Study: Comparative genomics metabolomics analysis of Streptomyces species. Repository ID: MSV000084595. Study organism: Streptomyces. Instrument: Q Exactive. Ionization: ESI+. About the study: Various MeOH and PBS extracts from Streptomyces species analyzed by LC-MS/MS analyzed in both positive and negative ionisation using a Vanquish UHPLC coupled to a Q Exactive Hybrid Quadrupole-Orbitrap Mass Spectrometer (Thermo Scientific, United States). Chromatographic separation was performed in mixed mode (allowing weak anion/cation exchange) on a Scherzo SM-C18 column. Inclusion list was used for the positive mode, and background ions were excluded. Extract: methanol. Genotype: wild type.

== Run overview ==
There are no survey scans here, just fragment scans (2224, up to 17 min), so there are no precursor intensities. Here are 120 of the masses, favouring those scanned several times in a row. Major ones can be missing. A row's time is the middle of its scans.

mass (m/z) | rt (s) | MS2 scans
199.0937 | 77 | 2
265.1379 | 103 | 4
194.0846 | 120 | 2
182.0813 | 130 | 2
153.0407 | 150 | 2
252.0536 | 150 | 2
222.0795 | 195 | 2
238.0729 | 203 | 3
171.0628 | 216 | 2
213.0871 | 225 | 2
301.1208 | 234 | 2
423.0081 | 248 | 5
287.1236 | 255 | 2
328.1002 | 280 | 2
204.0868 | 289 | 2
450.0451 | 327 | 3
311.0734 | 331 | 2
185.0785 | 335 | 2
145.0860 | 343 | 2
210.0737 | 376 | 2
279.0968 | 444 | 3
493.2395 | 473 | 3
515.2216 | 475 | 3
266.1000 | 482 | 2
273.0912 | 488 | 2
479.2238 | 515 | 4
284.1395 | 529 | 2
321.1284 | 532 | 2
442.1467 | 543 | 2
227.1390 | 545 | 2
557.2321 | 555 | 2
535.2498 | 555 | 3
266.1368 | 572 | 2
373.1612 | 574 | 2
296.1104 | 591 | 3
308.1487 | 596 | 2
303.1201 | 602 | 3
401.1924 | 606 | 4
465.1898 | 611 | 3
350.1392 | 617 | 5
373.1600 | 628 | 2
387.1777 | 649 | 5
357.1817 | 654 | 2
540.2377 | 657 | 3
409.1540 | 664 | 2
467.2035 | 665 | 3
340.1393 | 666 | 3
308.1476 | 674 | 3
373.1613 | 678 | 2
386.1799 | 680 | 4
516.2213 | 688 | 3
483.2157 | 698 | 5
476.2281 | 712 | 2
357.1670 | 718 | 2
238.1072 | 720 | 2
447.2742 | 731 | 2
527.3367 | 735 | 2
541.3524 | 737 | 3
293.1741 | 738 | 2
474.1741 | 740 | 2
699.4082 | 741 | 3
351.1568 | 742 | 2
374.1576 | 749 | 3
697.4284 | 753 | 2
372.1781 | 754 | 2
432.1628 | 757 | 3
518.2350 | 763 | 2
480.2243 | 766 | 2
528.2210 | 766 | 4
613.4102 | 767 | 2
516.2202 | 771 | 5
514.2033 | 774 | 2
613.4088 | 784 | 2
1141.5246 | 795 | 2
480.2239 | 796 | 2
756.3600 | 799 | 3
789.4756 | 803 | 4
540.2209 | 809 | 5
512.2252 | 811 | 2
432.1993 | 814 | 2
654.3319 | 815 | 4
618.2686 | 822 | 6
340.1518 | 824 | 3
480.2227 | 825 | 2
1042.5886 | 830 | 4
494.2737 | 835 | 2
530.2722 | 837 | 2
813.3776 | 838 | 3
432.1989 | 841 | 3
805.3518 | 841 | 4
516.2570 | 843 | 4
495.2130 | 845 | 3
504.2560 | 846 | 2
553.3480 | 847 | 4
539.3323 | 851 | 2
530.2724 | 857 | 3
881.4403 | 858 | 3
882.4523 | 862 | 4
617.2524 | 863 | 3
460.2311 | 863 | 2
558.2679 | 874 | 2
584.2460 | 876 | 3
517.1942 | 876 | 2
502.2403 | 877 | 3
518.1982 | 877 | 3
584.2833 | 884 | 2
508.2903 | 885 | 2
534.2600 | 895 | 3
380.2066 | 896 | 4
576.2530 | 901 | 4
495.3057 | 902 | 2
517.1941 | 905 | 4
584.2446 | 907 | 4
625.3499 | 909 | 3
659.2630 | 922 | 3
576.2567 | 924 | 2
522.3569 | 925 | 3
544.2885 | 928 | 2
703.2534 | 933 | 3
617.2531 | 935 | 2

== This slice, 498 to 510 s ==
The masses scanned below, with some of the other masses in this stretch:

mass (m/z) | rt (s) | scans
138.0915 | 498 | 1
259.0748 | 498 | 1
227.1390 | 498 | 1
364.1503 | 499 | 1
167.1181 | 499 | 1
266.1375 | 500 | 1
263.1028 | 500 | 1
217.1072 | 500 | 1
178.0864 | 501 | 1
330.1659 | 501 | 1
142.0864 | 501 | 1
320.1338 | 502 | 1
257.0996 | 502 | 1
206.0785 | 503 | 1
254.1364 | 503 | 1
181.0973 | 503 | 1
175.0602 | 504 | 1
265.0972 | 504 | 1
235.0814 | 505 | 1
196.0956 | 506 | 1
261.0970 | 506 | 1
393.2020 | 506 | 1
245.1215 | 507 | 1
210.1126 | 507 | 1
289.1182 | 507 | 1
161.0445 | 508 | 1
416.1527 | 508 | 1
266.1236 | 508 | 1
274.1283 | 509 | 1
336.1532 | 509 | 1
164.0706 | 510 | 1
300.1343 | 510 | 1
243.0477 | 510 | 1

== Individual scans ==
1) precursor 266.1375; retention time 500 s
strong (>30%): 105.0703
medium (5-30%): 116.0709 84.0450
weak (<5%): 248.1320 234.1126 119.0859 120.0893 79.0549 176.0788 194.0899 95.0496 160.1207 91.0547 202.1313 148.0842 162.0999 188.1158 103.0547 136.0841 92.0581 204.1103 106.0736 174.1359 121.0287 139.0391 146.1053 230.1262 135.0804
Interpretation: Low-mass fragments fit 116.0709 C5H10NO2+, 105.0703 C8H9+, 84.0450 C4H6NO+.

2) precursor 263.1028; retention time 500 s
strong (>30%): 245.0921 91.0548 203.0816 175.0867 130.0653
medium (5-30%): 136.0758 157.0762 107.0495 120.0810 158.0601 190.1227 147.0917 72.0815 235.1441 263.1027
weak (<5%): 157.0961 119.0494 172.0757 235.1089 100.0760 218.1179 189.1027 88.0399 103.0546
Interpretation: [M+H]+ of C13H14N2O4; a weak lead is O=C(O)CC1NC(=O)C(Cc2ccccc2)NC1=O or something close to it. Likely class: Carboxylic acids and derivatives.
Peak assignments: 72.0815 C4H10N+ loss of C9H5NO4; 91.0548 C7H7+ loss of C6H8N2O4; 107.0495 C7H7O+ loss of C6H8N2O3; 120.0810 C8H10N+ loss of C5H5NO4; 130.0653 C9H8N+ loss of C4H7NO4; 136.0758 C8H10NO+ loss of C5H5NO3; 147.0917 C9H11N2+ loss of C4H4O4; 157.0762 C10H9N2+ loss of C3H6O4; 158.0601 C10H8NO+ loss of C3H7NO3; 175.0867 C10H11N2O+ loss of C3H4O3; 203.0816 C11H11N2O2+ loss of C2H4O2; 245.0921 C13H13N2O3+ loss of H2O; 263.1027 C13H15N2O4+ (precursor)

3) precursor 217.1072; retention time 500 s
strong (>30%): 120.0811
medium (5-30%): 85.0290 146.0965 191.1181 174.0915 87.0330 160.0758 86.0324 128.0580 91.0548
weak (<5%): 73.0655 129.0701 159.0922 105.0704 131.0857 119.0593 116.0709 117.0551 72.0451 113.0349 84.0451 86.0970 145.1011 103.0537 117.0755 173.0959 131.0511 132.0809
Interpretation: Low-mass fragments fit 146.0965 C10H12N+, 120.0811 C8H10N+, 85.0290 C4H5O2+. Often a marker: 120.0811 (phenylalanine immonium); isomers are possible.

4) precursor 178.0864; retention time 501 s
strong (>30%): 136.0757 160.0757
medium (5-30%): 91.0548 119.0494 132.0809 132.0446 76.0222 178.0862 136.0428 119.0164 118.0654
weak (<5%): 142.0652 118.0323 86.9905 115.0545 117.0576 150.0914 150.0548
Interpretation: Ion formula C10H12NO2+; adduct and structure open. A better scan would help confirm this.
Peak assignments: 91.0548 C7H7+ loss of C3H5NO2; 118.0654 C8H8N+ loss of C2H4O2; 119.0494 C8H7O+ loss of C2H5NO; 132.0446 C8H6NO+ loss of C2H6O; 132.0809 C9H10N+ loss of CH2O2; 136.0757 C8H10NO+ loss of C2H2O; 142.0652 C10H8N+ loss of 2 H2O; 160.0757 C10H10NO+ loss of H2O; 178.0862 C10H12NO2+ (precursor)

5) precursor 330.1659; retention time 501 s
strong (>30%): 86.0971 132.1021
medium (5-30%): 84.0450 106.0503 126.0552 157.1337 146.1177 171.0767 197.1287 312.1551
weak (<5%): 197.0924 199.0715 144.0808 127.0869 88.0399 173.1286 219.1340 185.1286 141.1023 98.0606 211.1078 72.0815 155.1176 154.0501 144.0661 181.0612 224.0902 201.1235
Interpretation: C14H24N3O6+; most likely C14H23N3O6 as [M+H]+. No structure assigned. Likely class: Carboxylic acids and derivatives.
Structure candidates for C14H23N3O6 [M+H]+, most likely first: CC(C)CC(NC(=O)C(CO)NC(=O)C1CCC(=O)N1)C(=O)O (in silico), p=0.07; CCC(C)C(NC(=O)C(CO)NC(=O)C1CCC(=O)N1)C(=O)O (in silico), p=0.07; none of these, p=0.86
Peak assignments: 84.0450 C4H6NO+; 86.0971 C5H12N+; 106.0503 C3H8NO3+; 126.0552 C6H8NO2+; 132.1021 C6H14NO2+ loss of C8H10N2O4; 146.1177 C7H16NO2+ loss of C7H8N2O4; 157.1337 C8H17N2O+ loss of C6H7NO5; 171.0767 C7H11N2O3+ loss of C7H13NO3; 197.0924 C9H13N2O3+ loss of C5H11NO3; 197.1287 C10H17N2O2+ loss of C4H7NO4; 312.1551 C14H22N3O5+ loss of H2O

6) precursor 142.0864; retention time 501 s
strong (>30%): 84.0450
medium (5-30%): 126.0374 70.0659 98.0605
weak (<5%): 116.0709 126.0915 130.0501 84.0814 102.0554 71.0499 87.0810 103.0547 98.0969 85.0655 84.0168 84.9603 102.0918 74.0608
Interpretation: Ion formula C7H12NO2+; adduct and structure open.
Peak assignments: 70.0659 C4H8N+ loss of C3H4O2; 84.0450 C4H6NO+ loss of C3H6O; 98.0605 C5H8NO+ loss of C2H4O; 116.0709 C5H10NO2+ loss of C2H2

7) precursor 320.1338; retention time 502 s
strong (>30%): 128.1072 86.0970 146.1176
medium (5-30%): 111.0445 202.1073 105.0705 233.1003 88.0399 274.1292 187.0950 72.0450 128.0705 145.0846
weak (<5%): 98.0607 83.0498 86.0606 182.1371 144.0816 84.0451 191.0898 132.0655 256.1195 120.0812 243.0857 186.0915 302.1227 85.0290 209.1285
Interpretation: Ion formula C13H22NO8+; adduct and structure open.
Peak assignments: 72.0450 C3H6NO+; 83.0498 C5H7O+; 84.0451 C4H6NO+; 86.0606 C4H8NO+; 86.0970 C5H12N+; 88.0399 C3H6NO2+; 98.0607 C5H8NO+; 105.0705 C8H9+; 111.0445 C6H7O2+; 128.0705 C6H10NO2+ loss of C7H12O6; 128.1072 C7H14NO+ loss of C6H8O7; 132.0655 C5H10NO3+ loss of C8H12O5; 144.0816 C10H10N+; 146.1176 C7H16NO2+ loss of C6H6O6; 202.1073 C9H16NO4+ loss of C4H6O4; 274.1292 C12H20NO6+ loss of CH2O2

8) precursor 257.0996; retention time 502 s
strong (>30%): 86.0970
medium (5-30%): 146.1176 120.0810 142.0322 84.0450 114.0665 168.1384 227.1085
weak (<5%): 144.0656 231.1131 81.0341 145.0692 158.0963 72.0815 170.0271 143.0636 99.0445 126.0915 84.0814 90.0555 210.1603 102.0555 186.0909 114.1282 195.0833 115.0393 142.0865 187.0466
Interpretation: Low-mass fragments fit 120.0810 C8H10N+, 114.0665 C4H8N3O+, 86.0970 C5H12N+, 84.0450 C4H6NO+. Often a marker: 120.0810 (phenylalanine immonium), 86.0970 (leucine or isoleucine immonium); isomers are possible.

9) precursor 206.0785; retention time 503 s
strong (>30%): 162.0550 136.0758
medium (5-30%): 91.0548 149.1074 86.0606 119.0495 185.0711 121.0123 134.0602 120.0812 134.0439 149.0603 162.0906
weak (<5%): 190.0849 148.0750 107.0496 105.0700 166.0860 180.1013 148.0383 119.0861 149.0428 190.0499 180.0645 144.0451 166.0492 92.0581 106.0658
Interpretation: Low-mass fragments fit 136.0758 C8H10NO+, 120.0812 C8H10N+, 91.0548 C7H7+, 86.0606 C4H8NO+. Often a marker: 136.0758 (tyrosine immonium), 91.0548 (benzyl or tropylium); isomers are possible.

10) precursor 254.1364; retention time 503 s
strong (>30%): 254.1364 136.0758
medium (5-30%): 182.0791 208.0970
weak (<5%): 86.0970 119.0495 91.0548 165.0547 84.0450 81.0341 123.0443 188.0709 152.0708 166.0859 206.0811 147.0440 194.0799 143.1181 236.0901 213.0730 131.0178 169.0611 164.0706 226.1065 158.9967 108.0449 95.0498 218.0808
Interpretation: C11H21NNaO4+; most likely C11H21NO4 as [M+Na]+. No structure assigned. Likely class: Carboxylic acids and derivatives.
Peak assignments: 81.0341 C5H5O+; 84.0450 C4H6NO+ loss of C7H15NaO3; 86.0970 C5H12N+ loss of C6H9NaO4; 91.0548 C7H7+; 119.0495 C8H7O+; 123.0443 C7H7O2+; 136.0758 C8H10NO+; 152.0708 C8H10NO2+; 182.0791 C7H13NNaO3+ loss of C4H8O; 254.1364 C11H21NNaO4+ (precursor)

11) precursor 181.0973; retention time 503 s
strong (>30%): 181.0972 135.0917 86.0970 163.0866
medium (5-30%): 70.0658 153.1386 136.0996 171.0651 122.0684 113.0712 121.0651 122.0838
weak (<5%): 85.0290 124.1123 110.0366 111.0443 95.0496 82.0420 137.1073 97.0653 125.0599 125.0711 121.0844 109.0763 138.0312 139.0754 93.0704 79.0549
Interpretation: Ion formula C9H13N2O2+; adduct and structure open.
Peak assignments: 70.0658 C4H8N+ loss of C5H5NO2; 85.0290 C4H5O2+ loss of C5H8N2; 111.0443 C6H7O2+ loss of C3H6N2; 113.0712 C5H9N2O+ loss of C4H4O; 121.0651 C8H9O+ loss of CH4N2O; 135.0917 C8H11N2+ loss of CH2O2; 136.0996 C8H12N2+•; 163.0866 C9H11N2O+ loss of H2O; 181.0972 C9H13N2O2+ (precursor)

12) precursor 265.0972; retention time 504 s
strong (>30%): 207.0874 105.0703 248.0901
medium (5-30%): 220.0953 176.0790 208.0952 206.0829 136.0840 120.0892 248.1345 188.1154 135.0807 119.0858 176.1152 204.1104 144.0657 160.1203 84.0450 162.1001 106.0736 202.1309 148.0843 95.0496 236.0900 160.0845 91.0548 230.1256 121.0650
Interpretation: Ion formula C16H13N2O2+; adduct and structure open. A better scan would help confirm this. Much of the strong signal is not assigned to this ion.

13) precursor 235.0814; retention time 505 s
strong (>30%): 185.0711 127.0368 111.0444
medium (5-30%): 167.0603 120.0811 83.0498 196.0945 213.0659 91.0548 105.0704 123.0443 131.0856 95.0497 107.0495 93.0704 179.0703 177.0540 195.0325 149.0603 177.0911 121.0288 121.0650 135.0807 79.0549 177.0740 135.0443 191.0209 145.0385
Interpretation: Low-mass fragments fit 111.0444 C6H7O2+, 95.0497 C6H7O+, 83.0498 C5H7O+.

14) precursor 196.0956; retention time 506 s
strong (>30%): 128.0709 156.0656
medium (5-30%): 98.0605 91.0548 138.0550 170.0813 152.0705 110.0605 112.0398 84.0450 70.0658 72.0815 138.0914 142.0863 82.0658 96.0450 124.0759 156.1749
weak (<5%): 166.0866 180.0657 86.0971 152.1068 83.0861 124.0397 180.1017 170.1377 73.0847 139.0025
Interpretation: Low-mass fragments fit 170.0813 C8H12NO3+, 156.0656 C7H10NO3+, 152.0705 C8H10NO2+, 142.0863 C7H12NO2+, 138.0914 C8H12NO+, 138.0550 C7H8NO2+, 128.0709 C6H10NO2+, 124.0759 C7H10NO+, 112.0398 C5H6NO2+, 110.0605 C6H8NO+, 98.0605 C5H8NO+, 96.0450 C5H6NO+, 91.0548 C7H7+, 84.0450 C4H6NO+, 82.0658 C5H8N+, 72.0815 C4H10N+, 70.0658 C4H8N+. Often a marker: 91.0548 (benzyl or tropylium); isomers are possible.

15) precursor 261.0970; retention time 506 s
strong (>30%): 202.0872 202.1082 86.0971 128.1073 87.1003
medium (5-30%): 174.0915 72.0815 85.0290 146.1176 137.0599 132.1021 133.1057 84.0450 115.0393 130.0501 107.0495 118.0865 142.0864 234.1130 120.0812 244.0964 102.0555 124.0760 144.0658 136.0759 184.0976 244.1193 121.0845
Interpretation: Neutral losses: C6H10O4 to 115.0393. Low-mass fragments fit 144.0658 C6H10NO3+, 142.0864 C7H12NO2+, 136.0759 C8H10NO+, 130.0501 C5H8NO3+, 124.0760 C7H10NO+, 120.0812 C8H10N+, 118.0865 C5H12NO2+, 115.0393 C5H7O3+, 107.0495 C7H7O+, 102.0555 C4H8NO2+, 86.0971 C5H12N+, 85.0290 C4H5O2+, 84.0450 C4H6NO+. Often a marker: 86.0971 (leucine or isoleucine immonium), 84.0450 (glutamate or glutamine fragment); isomers are possible.

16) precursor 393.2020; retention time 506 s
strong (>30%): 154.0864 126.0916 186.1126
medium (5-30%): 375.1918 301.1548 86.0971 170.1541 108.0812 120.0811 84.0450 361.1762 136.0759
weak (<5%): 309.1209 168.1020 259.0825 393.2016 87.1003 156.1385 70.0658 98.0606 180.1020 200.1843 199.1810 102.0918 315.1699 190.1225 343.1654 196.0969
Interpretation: C20H29N2O6+; most likely C20H28N2O6 as [M+H]+. No structure assigned.
Peak assignments: 84.0450 C4H6NO+; 86.0971 C5H12N+; 108.0812 C7H10N+; 120.0811 C8H10N+; 126.0916 C7H12NO+; 136.0759 C8H10NO+; 154.0864 C8H12NO2+; 168.1020 C9H14NO2+; 170.1541 C10H20NO+; 186.1126 C9H16NO3+; 301.1548 C17H21N2O3+ loss of C3H8O3; 361.1762 C19H25N2O5+ loss of CH4O; 375.1918 C20H27N2O5+ loss of H2O; 393.2016 C20H29N2O6+ (precursor)

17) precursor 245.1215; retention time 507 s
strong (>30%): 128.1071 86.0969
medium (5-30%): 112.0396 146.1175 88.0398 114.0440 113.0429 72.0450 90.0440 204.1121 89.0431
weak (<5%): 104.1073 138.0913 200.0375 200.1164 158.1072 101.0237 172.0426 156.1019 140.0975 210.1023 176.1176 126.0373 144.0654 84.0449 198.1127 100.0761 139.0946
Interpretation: Low-mass fragments fit 88.0398 C3H6NO2+, 72.0450 C3H6NO+.

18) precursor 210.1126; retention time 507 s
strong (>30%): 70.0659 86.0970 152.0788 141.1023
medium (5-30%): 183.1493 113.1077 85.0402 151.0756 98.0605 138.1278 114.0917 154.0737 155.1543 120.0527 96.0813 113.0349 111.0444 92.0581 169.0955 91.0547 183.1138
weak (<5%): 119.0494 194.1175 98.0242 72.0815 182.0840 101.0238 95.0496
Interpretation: Best ion formula, uncertain: C11H16NO3+.
Peak assignments: 70.0659 C4H8N+ loss of C7H8O3; 86.0970 C5H12N+ loss of C6H4O3; 91.0547 C7H7+ loss of C4H9NO3; 96.0813 C6H10N+ loss of C5H6O3; 98.0242 C4H4NO2+ loss of C7H12O; 98.0605 C5H8NO+ loss of C6H8O2; 111.0444 C6H7O2+ loss of C5H9NO; 114.0917 C6H12NO+ loss of C5H4O2; 119.0494 C8H7O+ loss of C3H9NO2; 138.1278 C9H16N+ loss of C2O3; 151.0756 C9H11O2+ loss of C2H5NO

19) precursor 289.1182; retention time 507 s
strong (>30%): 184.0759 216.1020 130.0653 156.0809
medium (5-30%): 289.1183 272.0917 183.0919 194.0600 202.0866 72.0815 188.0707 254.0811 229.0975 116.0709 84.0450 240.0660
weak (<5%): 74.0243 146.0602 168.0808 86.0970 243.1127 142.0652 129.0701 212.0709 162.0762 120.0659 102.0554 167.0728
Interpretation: Formula only (level 4): C15H16N2O4, [M+H]+.
Peak assignments: 72.0815 C4H10N+; 74.0243 C2H4NO2+; 84.0450 C4H6NO+; 86.0970 C5H12N+; 116.0709 C5H10NO2+ loss of C10H7NO2; 129.0701 C10H9+ loss of C5H8N2O4; 130.0653 C9H8N+ loss of C6H9NO4; 142.0652 C10H8N+ loss of C5H9NO4; 146.0602 C9H8NO+ loss of C6H9NO3; 156.0809 C11H10N+ loss of C4H7NO4; 168.0808 C12H10N+ loss of C3H7NO4; 183.0919 C12H11N2+ loss of C3H6O4; 184.0759 C12H10NO+ loss of C3H7NO3; 188.0707 C11H10NO2+ loss of C4H7NO2; 194.0600 C13H8NO+; 202.0866 C12H12NO2+ loss of C3H5NO2; 212.0709 C13H10NO2+ loss of C2H7NO2; 216.1020 C13H14NO2+ loss of C2H3NO2; 229.0975 C13H13N2O2+ loss of C2H4O2; 240.0660 C14H10NO3+; 243.1127 C14H15N2O2+ loss of CH2O2; 254.0811 C15H12NO3+ loss of H2O + NH3; 272.0917 C15H14NO4+ loss of NH3; 289.1183 C15H17N2O4+ (precursor)

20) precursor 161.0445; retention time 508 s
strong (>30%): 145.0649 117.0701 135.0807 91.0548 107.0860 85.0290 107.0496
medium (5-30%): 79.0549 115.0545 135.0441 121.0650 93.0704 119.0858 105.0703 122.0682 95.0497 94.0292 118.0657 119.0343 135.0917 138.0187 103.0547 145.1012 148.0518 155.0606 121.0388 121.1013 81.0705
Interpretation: Best ion formula, uncertain: C6H9O5+. Much of the strong signal is not assigned to this ion.

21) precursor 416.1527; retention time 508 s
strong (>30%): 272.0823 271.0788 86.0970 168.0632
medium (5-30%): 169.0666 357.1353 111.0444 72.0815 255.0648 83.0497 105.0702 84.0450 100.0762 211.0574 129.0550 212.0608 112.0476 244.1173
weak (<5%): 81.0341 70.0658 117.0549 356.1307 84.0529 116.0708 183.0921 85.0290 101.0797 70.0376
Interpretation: Low-mass fragments fit 129.0550 C6H9O3+, 111.0444 C6H7O2+, 105.0702 C8H9+, 100.0762 C5H10NO+, 86.0970 C5H12N+, 84.0450 C4H6NO+, 83.0497 C5H7O+, 72.0815 C4H10N+. Often a marker: 86.0970 (leucine or isoleucine immonium); isomers are possible.

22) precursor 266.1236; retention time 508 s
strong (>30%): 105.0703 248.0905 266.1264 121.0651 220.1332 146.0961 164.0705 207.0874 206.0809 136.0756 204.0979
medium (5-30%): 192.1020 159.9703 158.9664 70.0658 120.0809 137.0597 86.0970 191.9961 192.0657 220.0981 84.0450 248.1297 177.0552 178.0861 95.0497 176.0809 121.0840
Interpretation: Low-mass fragments fit 86.0970 C5H12N+, 84.0450 C4H6NO+, 70.0658 C4H8N+. Often a marker: 86.0970 (leucine or isoleucine immonium), 84.0450 (glutamate or glutamine fragment), 70.0658 (proline immonium); isomers are possible.

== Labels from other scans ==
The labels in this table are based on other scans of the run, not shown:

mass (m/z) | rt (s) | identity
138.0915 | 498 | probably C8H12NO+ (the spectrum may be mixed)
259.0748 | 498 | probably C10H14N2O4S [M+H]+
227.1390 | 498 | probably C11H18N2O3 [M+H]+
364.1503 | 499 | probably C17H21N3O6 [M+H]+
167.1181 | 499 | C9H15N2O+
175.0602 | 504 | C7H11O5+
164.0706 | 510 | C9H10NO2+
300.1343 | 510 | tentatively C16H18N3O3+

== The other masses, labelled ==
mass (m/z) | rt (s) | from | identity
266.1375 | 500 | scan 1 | not assigned
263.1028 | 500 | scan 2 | tentatively O=C(O)CC1NC(=O)C(Cc2ccccc2)NC1=O or an isomer, C13H14N2O4 [M+H]+
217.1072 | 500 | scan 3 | not assigned
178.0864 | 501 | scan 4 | probably C10H12NO2+
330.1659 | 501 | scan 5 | probably C14H23N3O6 [M+H]+
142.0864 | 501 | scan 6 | C7H12NO2+
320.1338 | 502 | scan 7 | C13H22NO8+
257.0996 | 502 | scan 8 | not assigned
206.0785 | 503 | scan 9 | not assigned
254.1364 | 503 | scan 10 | probably C11H21NO4 [M+Na]+
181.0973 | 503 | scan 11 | C9H13N2O2+
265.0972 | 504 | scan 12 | probably C16H13N2O2+ (the spectrum may be mixed)
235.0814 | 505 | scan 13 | not assigned
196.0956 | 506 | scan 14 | not assigned
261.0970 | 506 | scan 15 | not assigned
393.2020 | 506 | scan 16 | probably C20H28N2O6 [M+H]+
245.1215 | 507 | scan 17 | not assigned
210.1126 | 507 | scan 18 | tentatively C11H16NO3+
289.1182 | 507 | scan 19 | probably C15H16N2O4 [M+H]+
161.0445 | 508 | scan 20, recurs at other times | tentatively C6H9O5+ (the spectrum may be mixed) (perhaps background, or a peak's tail)
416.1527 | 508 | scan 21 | not assigned
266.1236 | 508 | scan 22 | not assigned
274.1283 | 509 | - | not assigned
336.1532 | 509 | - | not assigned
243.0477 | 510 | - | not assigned